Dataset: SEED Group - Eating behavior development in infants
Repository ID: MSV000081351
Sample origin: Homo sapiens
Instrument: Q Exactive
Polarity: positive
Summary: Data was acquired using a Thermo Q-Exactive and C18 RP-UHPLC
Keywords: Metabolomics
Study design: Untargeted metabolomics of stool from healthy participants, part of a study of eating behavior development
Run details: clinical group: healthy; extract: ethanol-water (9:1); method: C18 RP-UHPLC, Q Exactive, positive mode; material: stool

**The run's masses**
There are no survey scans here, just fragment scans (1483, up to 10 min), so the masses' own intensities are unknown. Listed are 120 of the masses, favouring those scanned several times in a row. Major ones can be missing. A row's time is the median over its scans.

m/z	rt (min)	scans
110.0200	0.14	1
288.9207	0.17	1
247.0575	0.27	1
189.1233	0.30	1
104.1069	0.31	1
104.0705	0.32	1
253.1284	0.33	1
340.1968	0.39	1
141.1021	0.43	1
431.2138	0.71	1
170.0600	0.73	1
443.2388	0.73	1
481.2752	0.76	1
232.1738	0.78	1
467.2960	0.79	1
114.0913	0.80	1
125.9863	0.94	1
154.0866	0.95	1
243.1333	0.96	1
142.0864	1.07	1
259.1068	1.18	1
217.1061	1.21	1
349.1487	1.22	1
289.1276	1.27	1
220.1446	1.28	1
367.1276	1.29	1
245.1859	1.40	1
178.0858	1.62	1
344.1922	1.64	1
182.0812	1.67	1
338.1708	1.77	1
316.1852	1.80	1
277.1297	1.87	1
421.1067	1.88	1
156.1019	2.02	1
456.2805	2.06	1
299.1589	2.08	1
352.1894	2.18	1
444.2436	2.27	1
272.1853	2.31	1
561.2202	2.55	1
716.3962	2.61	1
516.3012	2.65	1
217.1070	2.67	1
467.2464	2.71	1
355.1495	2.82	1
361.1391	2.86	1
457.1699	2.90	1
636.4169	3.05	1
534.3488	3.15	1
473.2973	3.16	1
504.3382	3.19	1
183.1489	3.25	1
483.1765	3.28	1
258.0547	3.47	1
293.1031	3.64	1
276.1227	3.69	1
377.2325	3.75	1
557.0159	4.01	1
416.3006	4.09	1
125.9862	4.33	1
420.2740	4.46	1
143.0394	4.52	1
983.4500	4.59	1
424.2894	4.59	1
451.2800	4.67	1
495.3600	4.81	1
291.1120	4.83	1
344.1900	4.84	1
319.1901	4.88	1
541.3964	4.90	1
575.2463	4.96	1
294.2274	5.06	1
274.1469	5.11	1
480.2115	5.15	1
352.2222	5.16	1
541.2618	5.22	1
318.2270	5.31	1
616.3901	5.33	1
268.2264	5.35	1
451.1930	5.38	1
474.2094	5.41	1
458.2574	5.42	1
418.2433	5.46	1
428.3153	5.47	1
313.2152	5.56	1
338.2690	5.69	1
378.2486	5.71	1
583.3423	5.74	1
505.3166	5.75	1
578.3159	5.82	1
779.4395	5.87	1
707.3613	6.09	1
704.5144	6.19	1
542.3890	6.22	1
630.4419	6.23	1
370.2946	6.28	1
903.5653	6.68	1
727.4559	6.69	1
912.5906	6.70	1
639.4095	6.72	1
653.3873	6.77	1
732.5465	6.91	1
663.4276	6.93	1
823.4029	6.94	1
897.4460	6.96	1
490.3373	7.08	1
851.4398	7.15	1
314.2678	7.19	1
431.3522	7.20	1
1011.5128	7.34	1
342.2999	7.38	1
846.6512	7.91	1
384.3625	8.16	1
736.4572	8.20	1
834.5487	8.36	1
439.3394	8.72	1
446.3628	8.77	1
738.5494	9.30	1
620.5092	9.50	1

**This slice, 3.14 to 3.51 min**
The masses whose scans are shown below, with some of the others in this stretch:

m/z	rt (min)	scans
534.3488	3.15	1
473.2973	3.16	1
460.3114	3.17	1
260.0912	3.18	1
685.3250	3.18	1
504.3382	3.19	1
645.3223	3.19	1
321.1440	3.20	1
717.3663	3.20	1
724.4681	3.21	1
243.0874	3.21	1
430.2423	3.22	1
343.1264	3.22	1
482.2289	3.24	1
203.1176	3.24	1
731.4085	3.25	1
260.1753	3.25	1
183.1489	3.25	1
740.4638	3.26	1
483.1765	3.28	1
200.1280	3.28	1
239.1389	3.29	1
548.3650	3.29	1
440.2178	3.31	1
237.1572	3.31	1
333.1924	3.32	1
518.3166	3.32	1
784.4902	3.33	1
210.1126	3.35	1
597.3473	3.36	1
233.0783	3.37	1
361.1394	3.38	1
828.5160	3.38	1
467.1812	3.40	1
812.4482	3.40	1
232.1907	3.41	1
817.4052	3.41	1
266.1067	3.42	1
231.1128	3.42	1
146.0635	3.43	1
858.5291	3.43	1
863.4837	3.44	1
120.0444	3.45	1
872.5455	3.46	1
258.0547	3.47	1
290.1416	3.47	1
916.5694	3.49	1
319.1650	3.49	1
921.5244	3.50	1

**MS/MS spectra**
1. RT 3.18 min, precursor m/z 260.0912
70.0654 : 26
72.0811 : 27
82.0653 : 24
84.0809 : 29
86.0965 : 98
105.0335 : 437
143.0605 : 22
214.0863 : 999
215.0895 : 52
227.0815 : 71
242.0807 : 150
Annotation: Ion C14H14NO4+, likely [M+H]+ of C14H13NO4; structure open. Estimated probability 0.87.
Peak assignments:
  105.0335 C7H5O+
  214.0863 C13H12NO2+ (loss of CH2O2)
  242.0807 C14H12NO3+ (loss of H2O)

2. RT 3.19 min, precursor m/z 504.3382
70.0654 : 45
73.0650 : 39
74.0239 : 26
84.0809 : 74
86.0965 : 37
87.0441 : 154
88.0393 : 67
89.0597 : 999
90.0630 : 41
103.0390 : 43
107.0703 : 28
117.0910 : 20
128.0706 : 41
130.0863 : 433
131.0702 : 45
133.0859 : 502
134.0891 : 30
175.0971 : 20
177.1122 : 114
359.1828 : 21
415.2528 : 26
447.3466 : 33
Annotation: The ion is C22H50NO11+. Estimated probability 0.99.
Peak assignments:
  87.0441 C4H7O2+
  89.0597 C4H9O2+
  103.0390 C4H7O3+
  131.0702 C6H11O3+
  177.1122 C8H17O4+

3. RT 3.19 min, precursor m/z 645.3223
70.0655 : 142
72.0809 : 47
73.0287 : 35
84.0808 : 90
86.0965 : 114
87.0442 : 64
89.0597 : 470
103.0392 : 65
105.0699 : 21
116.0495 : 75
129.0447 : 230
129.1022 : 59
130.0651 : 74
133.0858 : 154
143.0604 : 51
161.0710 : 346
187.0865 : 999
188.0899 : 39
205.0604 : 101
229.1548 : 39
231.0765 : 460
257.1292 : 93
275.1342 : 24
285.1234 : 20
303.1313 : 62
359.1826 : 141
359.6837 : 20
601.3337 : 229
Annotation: Neutral losses: CO2 to 601.3337. By mass alone: 143.0604 C9H7N2+, 130.0651 C9H8N+, 129.1022 C6H13N2O+, 129.0447 C8H5N2+, 116.0495 C8H6N+, 103.0392 C4H7O3+, 89.0597 C4H9O2+, 87.0442 C4H7O2+, 86.0965 C5H12N+, 84.0808 C5H10N+, 70.0655 C4H8N+. Ranked ion formulas (unconfirmed): C30H49N2O13+ 0.17.

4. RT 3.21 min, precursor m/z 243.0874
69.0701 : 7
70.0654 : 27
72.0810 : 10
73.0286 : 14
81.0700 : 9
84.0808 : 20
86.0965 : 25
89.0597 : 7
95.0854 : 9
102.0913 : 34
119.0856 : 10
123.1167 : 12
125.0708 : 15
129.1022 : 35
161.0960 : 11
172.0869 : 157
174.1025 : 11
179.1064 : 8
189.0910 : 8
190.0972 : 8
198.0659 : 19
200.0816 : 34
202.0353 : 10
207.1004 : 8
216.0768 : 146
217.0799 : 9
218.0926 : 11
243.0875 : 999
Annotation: Tentative: lumichrome (C12H10N4O2, [M+H]+), O=c1[nH]c(=O)[nH]c2nc3cc(C)c(C)cc3nc12, or a close isomer.
Peak assignments:
  172.0869 C10H10N3+ (loss of C2HNO2)
  198.0659 C11H8N3O+ (loss of CH3NO)
  200.0816 C11H10N3O+ (loss of HNCO)
  216.0768 C11H10N3O2+ (loss of HCN)
  243.0875 C12H11N4O2+ precursor

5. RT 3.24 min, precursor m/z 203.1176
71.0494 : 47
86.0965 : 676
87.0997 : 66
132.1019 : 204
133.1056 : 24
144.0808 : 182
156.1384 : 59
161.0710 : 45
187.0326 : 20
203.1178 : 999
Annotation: Ion C12H15N2O+, likely [M+H]+ of C12H14N2O; structure open.

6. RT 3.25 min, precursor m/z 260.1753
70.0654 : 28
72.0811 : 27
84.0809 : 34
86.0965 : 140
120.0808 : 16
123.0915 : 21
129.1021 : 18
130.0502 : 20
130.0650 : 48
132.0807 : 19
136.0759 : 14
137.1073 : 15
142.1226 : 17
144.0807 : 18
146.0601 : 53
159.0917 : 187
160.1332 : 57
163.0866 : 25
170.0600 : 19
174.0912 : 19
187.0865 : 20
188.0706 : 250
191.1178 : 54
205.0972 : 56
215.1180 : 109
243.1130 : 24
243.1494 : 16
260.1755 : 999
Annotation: Neutral losses: C2H7N to 215.1180. By mass alone: 159.0917 C10H11N2+, 144.0807 C10H10N+, 137.1073 C8H13N2+, 136.0759 C8H10NO+, 132.0807 C9H10N+, 130.0650 C9H8N+, 123.0915 C7H11N2+, 120.0808 C8H10N+, 86.0965 C5H12N+, 84.0809 C5H10N+, 72.0811 C4H10N+, 70.0654 C4H8N+.

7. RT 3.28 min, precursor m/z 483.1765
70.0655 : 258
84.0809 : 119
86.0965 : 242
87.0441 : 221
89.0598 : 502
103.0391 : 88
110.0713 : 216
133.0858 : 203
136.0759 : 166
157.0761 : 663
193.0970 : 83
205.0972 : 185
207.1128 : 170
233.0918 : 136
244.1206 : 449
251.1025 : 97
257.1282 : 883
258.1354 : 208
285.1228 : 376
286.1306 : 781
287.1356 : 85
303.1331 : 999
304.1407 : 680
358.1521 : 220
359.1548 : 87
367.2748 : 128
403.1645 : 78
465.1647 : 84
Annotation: Ranked ion formulas (unconfirmed): C25H27N2O8+ 0.58. The first would be C25H26N2O8 as [M+H]+. Assuming C25H27N2O8+: peaks explained: 465.1647 C25H25N2O7+, 403.1645 C24H23N2O4+, 303.1331 C16H19N2O4+, 285.1228 C16H17N2O3+, 257.1282 C15H17N2O2+, 251.1025 C12H15N2O4+, 233.0918 C12H13N2O3+, 207.1128 C11H15N2O2+, 205.0972 C11H13N2O2+, 193.0970 C10H13N2O2+, 157.0761 C10H9N2+, 136.0759 C8H10NO+, 103.0391 C4H7O3+, 89.0598 C4H9O2+, 87.0441 C4H7O2+, 86.0965 C5H12N+, 84.0809 C5H10N+, 70.0655 C4H8N+.

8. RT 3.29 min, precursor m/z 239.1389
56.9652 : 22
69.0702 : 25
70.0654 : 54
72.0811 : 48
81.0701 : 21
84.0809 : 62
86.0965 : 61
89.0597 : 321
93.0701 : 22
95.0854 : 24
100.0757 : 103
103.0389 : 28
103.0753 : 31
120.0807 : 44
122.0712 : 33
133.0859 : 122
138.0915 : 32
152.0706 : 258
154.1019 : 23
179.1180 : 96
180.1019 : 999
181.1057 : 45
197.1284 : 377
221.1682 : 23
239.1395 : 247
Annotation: Ion C12H19N2O3+, likely [M+H]+ of C12H18N2O3; structure open. Estimated probability 0.83.
Chance of each structure for C12H18N2O3 [M+H]+:
  0.11 N-(5-acetamidopentyl)furan-2-carboxamide, CC(=O)NCCCCCNC(=O)c1ccco1 (in silico)
  0.89 other
Peak assignments:
  70.0654 C4H8N+
  72.0811 C4H10N+
  84.0809 C5H10N+
  86.0965 C5H12N+
  100.0757 C5H10NO+
  120.0807 C8H10N+
  152.0706 C8H10NO2+ (loss of C4H9NO)
  179.1180 C10H15N2O+ (loss of C2H4O2)
  180.1019 C10H14NO2+ (loss of C2H5NO)
  197.1284 C10H17N2O2+ (loss of C2H2O)
  239.1395 C12H19N2O3+ precursor

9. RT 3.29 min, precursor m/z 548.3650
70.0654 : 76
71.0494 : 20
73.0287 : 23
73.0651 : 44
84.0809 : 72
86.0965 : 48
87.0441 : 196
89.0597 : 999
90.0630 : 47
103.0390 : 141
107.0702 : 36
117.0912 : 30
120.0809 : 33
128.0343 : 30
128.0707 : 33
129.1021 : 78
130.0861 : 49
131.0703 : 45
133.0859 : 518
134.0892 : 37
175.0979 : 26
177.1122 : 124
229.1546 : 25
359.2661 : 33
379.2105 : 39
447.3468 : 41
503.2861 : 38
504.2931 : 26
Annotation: Ion formula probably C24H54NO12+. Estimated probability 0.66.
Peak assignments:
  70.0654 C4H8N+
  73.0651 C4H9O+
  84.0809 C5H10N+
  86.0965 C5H12N+
  87.0441 C4H7O2+
  89.0597 C4H9O2+
  103.0390 C4H7O3+
  130.0861 C6H12NO2+
  131.0703 C6H11O3+
  177.1122 C8H17O4+

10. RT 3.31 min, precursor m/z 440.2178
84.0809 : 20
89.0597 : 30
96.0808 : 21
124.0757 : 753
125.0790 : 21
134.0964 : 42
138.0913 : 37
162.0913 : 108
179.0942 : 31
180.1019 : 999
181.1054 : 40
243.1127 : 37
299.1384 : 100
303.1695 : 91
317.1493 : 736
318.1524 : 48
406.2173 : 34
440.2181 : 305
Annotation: Ranked ion formulas (unconfirmed): C24H30N3O5+ 0.73. The first would be C24H29N3O5 as [M+H]+. Assuming C24H30N3O5+: fragments: 317.1493 C17H21N2O4+, 303.1695 C17H23N2O3+, 299.1384 C17H19N2O3+, 180.1019 C10H14NO2+, 162.0913 C10H12NO+, 134.0964 C9H12N+, 124.0757 C7H10NO+.

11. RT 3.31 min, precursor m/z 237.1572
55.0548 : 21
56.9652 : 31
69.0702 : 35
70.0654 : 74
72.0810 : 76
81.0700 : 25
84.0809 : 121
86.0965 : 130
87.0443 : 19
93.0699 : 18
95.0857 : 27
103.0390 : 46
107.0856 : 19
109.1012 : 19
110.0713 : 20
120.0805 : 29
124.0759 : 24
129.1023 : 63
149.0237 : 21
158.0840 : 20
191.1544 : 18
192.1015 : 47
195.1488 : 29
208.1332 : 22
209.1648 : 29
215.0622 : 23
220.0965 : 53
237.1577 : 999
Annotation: By mass alone: 129.1023 C6H13N2O+, 109.1012 C8H13+, 95.0857 C7H11+, 87.0443 C4H7O2+, 86.0965 C5H12N+, 84.0809 C5H10N+, 81.0700 C6H9+, 72.0810 C4H10N+, 70.0654 C4H8N+, 69.0702 C5H9+, 55.0548 C4H7+.

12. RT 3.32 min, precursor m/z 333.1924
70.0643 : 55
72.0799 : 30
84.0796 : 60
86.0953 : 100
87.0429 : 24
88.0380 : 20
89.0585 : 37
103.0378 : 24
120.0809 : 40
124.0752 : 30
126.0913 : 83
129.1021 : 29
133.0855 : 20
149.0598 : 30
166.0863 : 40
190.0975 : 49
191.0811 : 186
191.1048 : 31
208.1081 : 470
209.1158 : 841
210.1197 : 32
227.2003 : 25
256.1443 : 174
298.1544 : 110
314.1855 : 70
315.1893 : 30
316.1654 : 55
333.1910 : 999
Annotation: Level 4: C17H24N4O3 | [M+H]+.
Peak assignments:
  70.0643 C4H8N+
  120.0809 C8H10N+
  126.0913 C7H12NO+
  166.0863 C9H12NO2+
  190.0975 C10H12N3O+
  191.0811 C10H11N2O2+
  208.1081 C10H14N3O2+
  209.1158 C10H15N3O2+•
  256.1443 C15H18N3O+ (loss of C2H7NO2)
  298.1544 C17H20N3O2+ (loss of H2O + NH3)
  316.1654 C17H22N3O3+ (loss of NH3)
  333.1910 C17H25N4O3+ precursor

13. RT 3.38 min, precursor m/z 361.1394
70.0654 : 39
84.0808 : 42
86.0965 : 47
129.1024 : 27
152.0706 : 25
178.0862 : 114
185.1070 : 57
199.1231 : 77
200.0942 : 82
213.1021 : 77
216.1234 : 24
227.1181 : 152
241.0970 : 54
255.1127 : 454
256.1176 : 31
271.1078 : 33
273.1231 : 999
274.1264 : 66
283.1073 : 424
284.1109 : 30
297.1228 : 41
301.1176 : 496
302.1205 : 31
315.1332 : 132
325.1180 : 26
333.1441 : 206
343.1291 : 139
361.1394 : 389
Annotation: Ion C18H21N2O6+, likely [M+H]+ of C18H20N2O6; structure open. Estimated probability 0.97.
Chance of each structure for C18H20N2O6 [M+H]+:
  0.09 CC1=C(CCC(=O)O)C(=Cc2[nH]c(C=O)c(C)c2CCC(=O)O)NC1=O (in silico)
  0.03 Cc1c(-c2[nH]c(C=O)c(CCC(=O)O)c2C)[nH]c(C=O)c1CCC(=O)O (in silico)
  0.03 Cc1c(C=O)[nH]c(-c2[nH]c(C=O)c(C)c2CCC(=O)O)c1CCC(=O)O (in silico)
  0.85 other
Peak assignments:
  84.0808 C5H10N+
  86.0965 C5H12N+
  178.0862 C10H12NO2+
  185.1070 C12H13N2+
  199.1231 C13H15N2+
  213.1021 C13H13N2O+
  227.1181 C14H15N2O+
  241.0970 C14H13N2O2+
  255.1127 C15H15N2O2+
  273.1231 C15H17N2O3+ (loss of C3H4O3)
  283.1073 C16H15N2O3+ (loss of C2H6O3)
  297.1228 C17H17N2O3+ (loss of CH2O2 + H2O)
  301.1176 C16H17N2O4+ (loss of C2H4O2)
  315.1332 C17H19N2O4+ (loss of CH2O2)
  333.1441 C17H21N2O5+ (loss of CO)
  343.1291 C18H19N2O5+ (loss of H2O)
  361.1394 C18H21N2O6+ precursor

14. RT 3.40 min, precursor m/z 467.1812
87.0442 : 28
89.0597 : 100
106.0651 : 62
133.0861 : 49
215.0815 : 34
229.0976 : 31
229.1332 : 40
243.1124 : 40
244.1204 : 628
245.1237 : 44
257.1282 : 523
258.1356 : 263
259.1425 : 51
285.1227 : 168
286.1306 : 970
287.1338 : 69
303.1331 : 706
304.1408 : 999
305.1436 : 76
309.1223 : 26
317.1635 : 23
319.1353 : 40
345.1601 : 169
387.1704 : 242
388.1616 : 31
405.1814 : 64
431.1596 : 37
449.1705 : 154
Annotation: Ion C25H27N2O7+, likely [M+H]+ of C25H26N2O7; structure open. Estimated probability 0.76.
Peak assignments:
  106.0651 C7H8N+
  229.1332 C14H17N2O+
  244.1204 C14H16N2O2+•
  257.1282 C15H17N2O2+
  258.1356 C15H18N2O2+•
  285.1227 C16H17N2O3+
  286.1306 C16H18N2O3+•
  303.1331 C16H19N2O4+
  304.1408 C16H20N2O4+•
  345.1601 C22H21N2O2+
  387.1704 C24H23N2O3+ (loss of CH4O4)
  405.1814 C24H25N2O4+ (loss of CH2O3)
  449.1705 C25H25N2O6+ (loss of H2O)

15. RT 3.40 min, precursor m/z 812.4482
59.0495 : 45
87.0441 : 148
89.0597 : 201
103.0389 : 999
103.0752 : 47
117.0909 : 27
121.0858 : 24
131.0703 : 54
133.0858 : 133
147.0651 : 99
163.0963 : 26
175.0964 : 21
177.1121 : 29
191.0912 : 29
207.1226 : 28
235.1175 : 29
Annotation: By mass alone: 103.0389 C4H7O3+, 89.0597 C4H9O2+, 87.0441 C4H7O2+.

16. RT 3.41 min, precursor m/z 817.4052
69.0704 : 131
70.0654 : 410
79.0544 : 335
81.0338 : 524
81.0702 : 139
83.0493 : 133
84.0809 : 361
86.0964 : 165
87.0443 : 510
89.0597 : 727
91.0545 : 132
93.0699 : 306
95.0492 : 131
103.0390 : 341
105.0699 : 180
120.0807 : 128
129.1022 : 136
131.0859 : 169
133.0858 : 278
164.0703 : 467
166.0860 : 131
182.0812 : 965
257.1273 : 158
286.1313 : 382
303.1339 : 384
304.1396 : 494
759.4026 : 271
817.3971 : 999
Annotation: By mass alone: 131.0859 C10H11+, 120.0807 C8H10N+, 105.0699 C8H9+, 103.0390 C4H7O3+, 95.0492 C6H7O+, 93.0699 C7H9+, 91.0545 C7H7+, 89.0597 C4H9O2+, 87.0443 C4H7O2+, 86.0964 C5H12N+, 84.0809 C5H10N+, 83.0493 C5H7O+, 81.0702 C6H9+, 81.0338 C5H5O+, 79.0544 C6H7+, 70.0654 C4H8N+, 69.0704 C5H9+.

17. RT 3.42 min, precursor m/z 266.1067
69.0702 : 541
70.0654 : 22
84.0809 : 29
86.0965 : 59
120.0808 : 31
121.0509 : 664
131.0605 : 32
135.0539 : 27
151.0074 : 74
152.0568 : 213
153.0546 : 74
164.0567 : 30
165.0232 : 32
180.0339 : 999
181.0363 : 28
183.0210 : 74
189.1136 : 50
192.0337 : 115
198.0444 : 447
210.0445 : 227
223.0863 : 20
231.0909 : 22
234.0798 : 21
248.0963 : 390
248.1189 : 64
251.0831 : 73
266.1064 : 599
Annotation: Ion C11H16N5OS+, likely [M+H]+ of C11H15N5OS; structure open. Estimated probability 0.93.
Chance of each structure for C11H15N5OS [M+H]+:
  0.21 CC(C)=CCNc1nc(S(C)=O)nc2nc[nH]c12 (in silico)
  0.79 other
Peak assignments:
  69.0702 C5H9+
  86.0965 C5H12N+
  121.0509 C5H5N4+
  151.0074 C5H3N4S+
  152.0568 C5H6N5O+
  180.0339 C6H6N5S+ (loss of C5H10O)
  189.1136 C10H13N4+ (loss of CH3NOS)
  192.0337 C7H6N5S+ (loss of C4H10O)
  198.0444 C6H8N5OS+ (loss of C5H8)
  210.0445 C7H8N5OS+ (loss of C4H8)
  248.0963 C11H14N5S+ (loss of H2O)
  266.1064 C11H16N5OS+ precursor

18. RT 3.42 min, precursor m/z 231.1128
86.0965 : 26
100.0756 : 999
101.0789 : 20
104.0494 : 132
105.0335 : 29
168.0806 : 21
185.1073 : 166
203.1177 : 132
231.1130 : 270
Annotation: The ion is C13H15N2O2+. Estimated probability 0.99.
Peak assignments:
  100.0756 C5H10NO+
  104.0494 C7H6N+
  185.1073 C12H13N2+ (loss of CH2O2)
  203.1177 C12H15N2O+ (loss of CO)
  231.1130 C13H15N2O2+ precursor

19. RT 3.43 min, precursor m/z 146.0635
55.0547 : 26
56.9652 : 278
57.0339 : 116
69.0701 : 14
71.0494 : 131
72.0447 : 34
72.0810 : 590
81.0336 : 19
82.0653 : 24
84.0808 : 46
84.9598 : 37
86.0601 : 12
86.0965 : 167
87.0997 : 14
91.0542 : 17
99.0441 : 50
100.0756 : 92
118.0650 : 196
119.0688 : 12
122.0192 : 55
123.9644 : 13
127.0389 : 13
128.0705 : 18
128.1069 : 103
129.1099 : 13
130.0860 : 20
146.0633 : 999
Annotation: Ion C6H12NOS+, likely [M+H]+ of C6H11NOS; structure open. Estimated probability 0.82.
Peak assignments:
  55.0547 C4H7+ (loss of C2H5NOS)
  57.0339 C3H5O+ (loss of C3H7NS)
  71.0494 C4H7O+ (loss of C2H5NS)
  72.0447 C3H6NO+ (loss of C3H6S)
  72.0810 C4H10N+ (loss of C2H2OS)
  82.0653 C5H8N+ (loss of CH4OS)
  84.0808 C5H10N+ (loss of CH2OS)
  86.0965 C5H12N+ (loss of COS)
  100.0756 C5H10NO+ (loss of CH2S)
  146.0633 C6H12NOS+ precursor

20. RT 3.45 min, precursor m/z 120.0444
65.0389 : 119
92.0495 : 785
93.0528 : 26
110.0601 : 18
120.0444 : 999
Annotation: [M+H-H2O]+ of C7H7NO2; probably 2-Aminobenzoic acid, Nc1ccccc1C(=O)O or a near isomer. Estimated probability 0.75.
Chance of each structure for C7H7NO2 [M+H-H2O]+:
  0.47 2-Aminobenzoic acid, Nc1ccccc1C(=O)O
  0.53 other
Peak assignments:
  65.0389 C5H5+ (loss of C2HNO)
  92.0495 C6H6N+ (loss of CO)
  120.0444 C7H6NO+ precursor

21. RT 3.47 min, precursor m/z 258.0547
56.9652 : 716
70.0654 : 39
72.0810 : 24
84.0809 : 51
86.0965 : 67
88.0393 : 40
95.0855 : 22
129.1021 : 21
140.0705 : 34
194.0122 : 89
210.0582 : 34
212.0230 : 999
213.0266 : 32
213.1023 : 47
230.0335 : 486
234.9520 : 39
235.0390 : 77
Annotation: By mass alone: 84.0809 C5H10N+.

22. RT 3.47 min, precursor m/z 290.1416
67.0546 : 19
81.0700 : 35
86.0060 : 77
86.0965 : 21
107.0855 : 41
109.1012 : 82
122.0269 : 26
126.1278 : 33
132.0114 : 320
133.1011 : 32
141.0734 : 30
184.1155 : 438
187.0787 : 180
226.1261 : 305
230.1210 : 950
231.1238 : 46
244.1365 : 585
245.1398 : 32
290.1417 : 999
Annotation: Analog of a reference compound (CSCCC(NC(C)C(=O)O)C(=O)O); mass difference +68.0626, +C5H8. 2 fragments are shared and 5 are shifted. Ion C13H24NO4S+, neutral C13H23NO4S. The link is tentative.
Peak assignments:
  141.0734 C8H13S+
  184.1155 C10H18NS+
  226.1261 C12H20NOS+ (loss of CH2O2 + H2O)
  230.1210 C11H20NO2S+ (loss of C2H4O2)
  244.1365 C12H22NO2S+ (loss of CH2O2)
  290.1417 C13H24NO4S+ precursor

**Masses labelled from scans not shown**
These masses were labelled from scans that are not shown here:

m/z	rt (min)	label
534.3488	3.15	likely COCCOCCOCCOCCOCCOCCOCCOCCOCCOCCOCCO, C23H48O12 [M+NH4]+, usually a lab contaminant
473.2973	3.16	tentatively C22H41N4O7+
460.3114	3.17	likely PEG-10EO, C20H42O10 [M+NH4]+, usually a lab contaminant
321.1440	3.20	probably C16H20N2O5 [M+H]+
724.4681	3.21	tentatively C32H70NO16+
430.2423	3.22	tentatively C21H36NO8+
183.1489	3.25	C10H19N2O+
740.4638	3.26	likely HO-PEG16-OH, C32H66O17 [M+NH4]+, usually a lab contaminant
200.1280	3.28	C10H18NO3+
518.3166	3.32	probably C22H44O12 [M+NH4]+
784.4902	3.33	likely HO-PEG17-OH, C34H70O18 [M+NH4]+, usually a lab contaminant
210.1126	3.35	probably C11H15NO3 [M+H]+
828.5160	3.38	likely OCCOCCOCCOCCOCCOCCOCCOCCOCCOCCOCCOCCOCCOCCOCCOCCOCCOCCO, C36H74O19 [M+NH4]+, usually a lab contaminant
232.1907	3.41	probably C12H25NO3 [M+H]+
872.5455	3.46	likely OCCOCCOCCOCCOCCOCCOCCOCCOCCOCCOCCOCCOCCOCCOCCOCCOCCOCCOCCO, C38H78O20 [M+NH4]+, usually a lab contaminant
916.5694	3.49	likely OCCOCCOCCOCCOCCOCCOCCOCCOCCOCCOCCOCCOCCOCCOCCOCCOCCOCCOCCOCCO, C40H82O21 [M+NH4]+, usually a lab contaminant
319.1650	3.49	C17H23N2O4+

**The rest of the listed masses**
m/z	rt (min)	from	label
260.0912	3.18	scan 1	probably C14H13NO4 [M+H]+
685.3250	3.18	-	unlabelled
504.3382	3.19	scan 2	C22H50NO11+
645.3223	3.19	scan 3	unlabelled
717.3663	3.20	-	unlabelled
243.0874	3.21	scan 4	tentatively lumichrome or an isomer, C12H10N4O2 [M+H]+
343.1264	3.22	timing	probably [M+Na]+ of the molecule that gives 321.1440 (C16H20N2O5)
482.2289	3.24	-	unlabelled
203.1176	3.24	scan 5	probably C12H14N2O [M+H]+
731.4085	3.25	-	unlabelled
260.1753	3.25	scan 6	unlabelled
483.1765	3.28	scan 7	unlabelled
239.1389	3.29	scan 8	probably C12H18N2O3 [M+H]+
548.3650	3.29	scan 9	tentatively C24H54NO12+
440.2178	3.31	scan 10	unlabelled
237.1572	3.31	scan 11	unlabelled
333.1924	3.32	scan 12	probably C17H24N4O3 [M+H]+
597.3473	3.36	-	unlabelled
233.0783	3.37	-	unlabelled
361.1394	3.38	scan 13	probably C18H20N2O6 [M+H]+
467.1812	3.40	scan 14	probably C25H26N2O7 [M+H]+
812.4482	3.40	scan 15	unlabelled
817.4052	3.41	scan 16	unlabelled
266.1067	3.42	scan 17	probably C11H15N5OS [M+H]+
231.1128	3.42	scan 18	C13H15N2O2+
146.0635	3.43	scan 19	probably C6H11NOS [M+H]+
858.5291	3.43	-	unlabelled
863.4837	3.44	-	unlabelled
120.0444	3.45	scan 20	likely 2-Aminobenzoic acid or an isomer, C7H7NO2 [M+H-H2O]+
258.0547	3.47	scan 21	unlabelled
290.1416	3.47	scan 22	C13H24NO4S+
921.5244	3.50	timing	probably [M+Na]+ of the molecule that gives 916.5694 (C40H82O21), usually a lab contaminant

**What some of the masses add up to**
- At 3.20 min, 2 masses probably come from one molecule, C16H20N2O5: 321.1440 [M+H]+ and 343.1264 [M+Na]+.
- At 3.49 min, 2 masses probably come from one molecule, likely OCCOCCOCCOCCOCCOCCOCCOCCOCCOCCOCCOCCOCCOCCOCCOCCOCCOCCOCCOCCO (C40H82O21), usually a lab contaminant: 916.5694 [M+NH4]+ and 921.5244 [M+Na]+.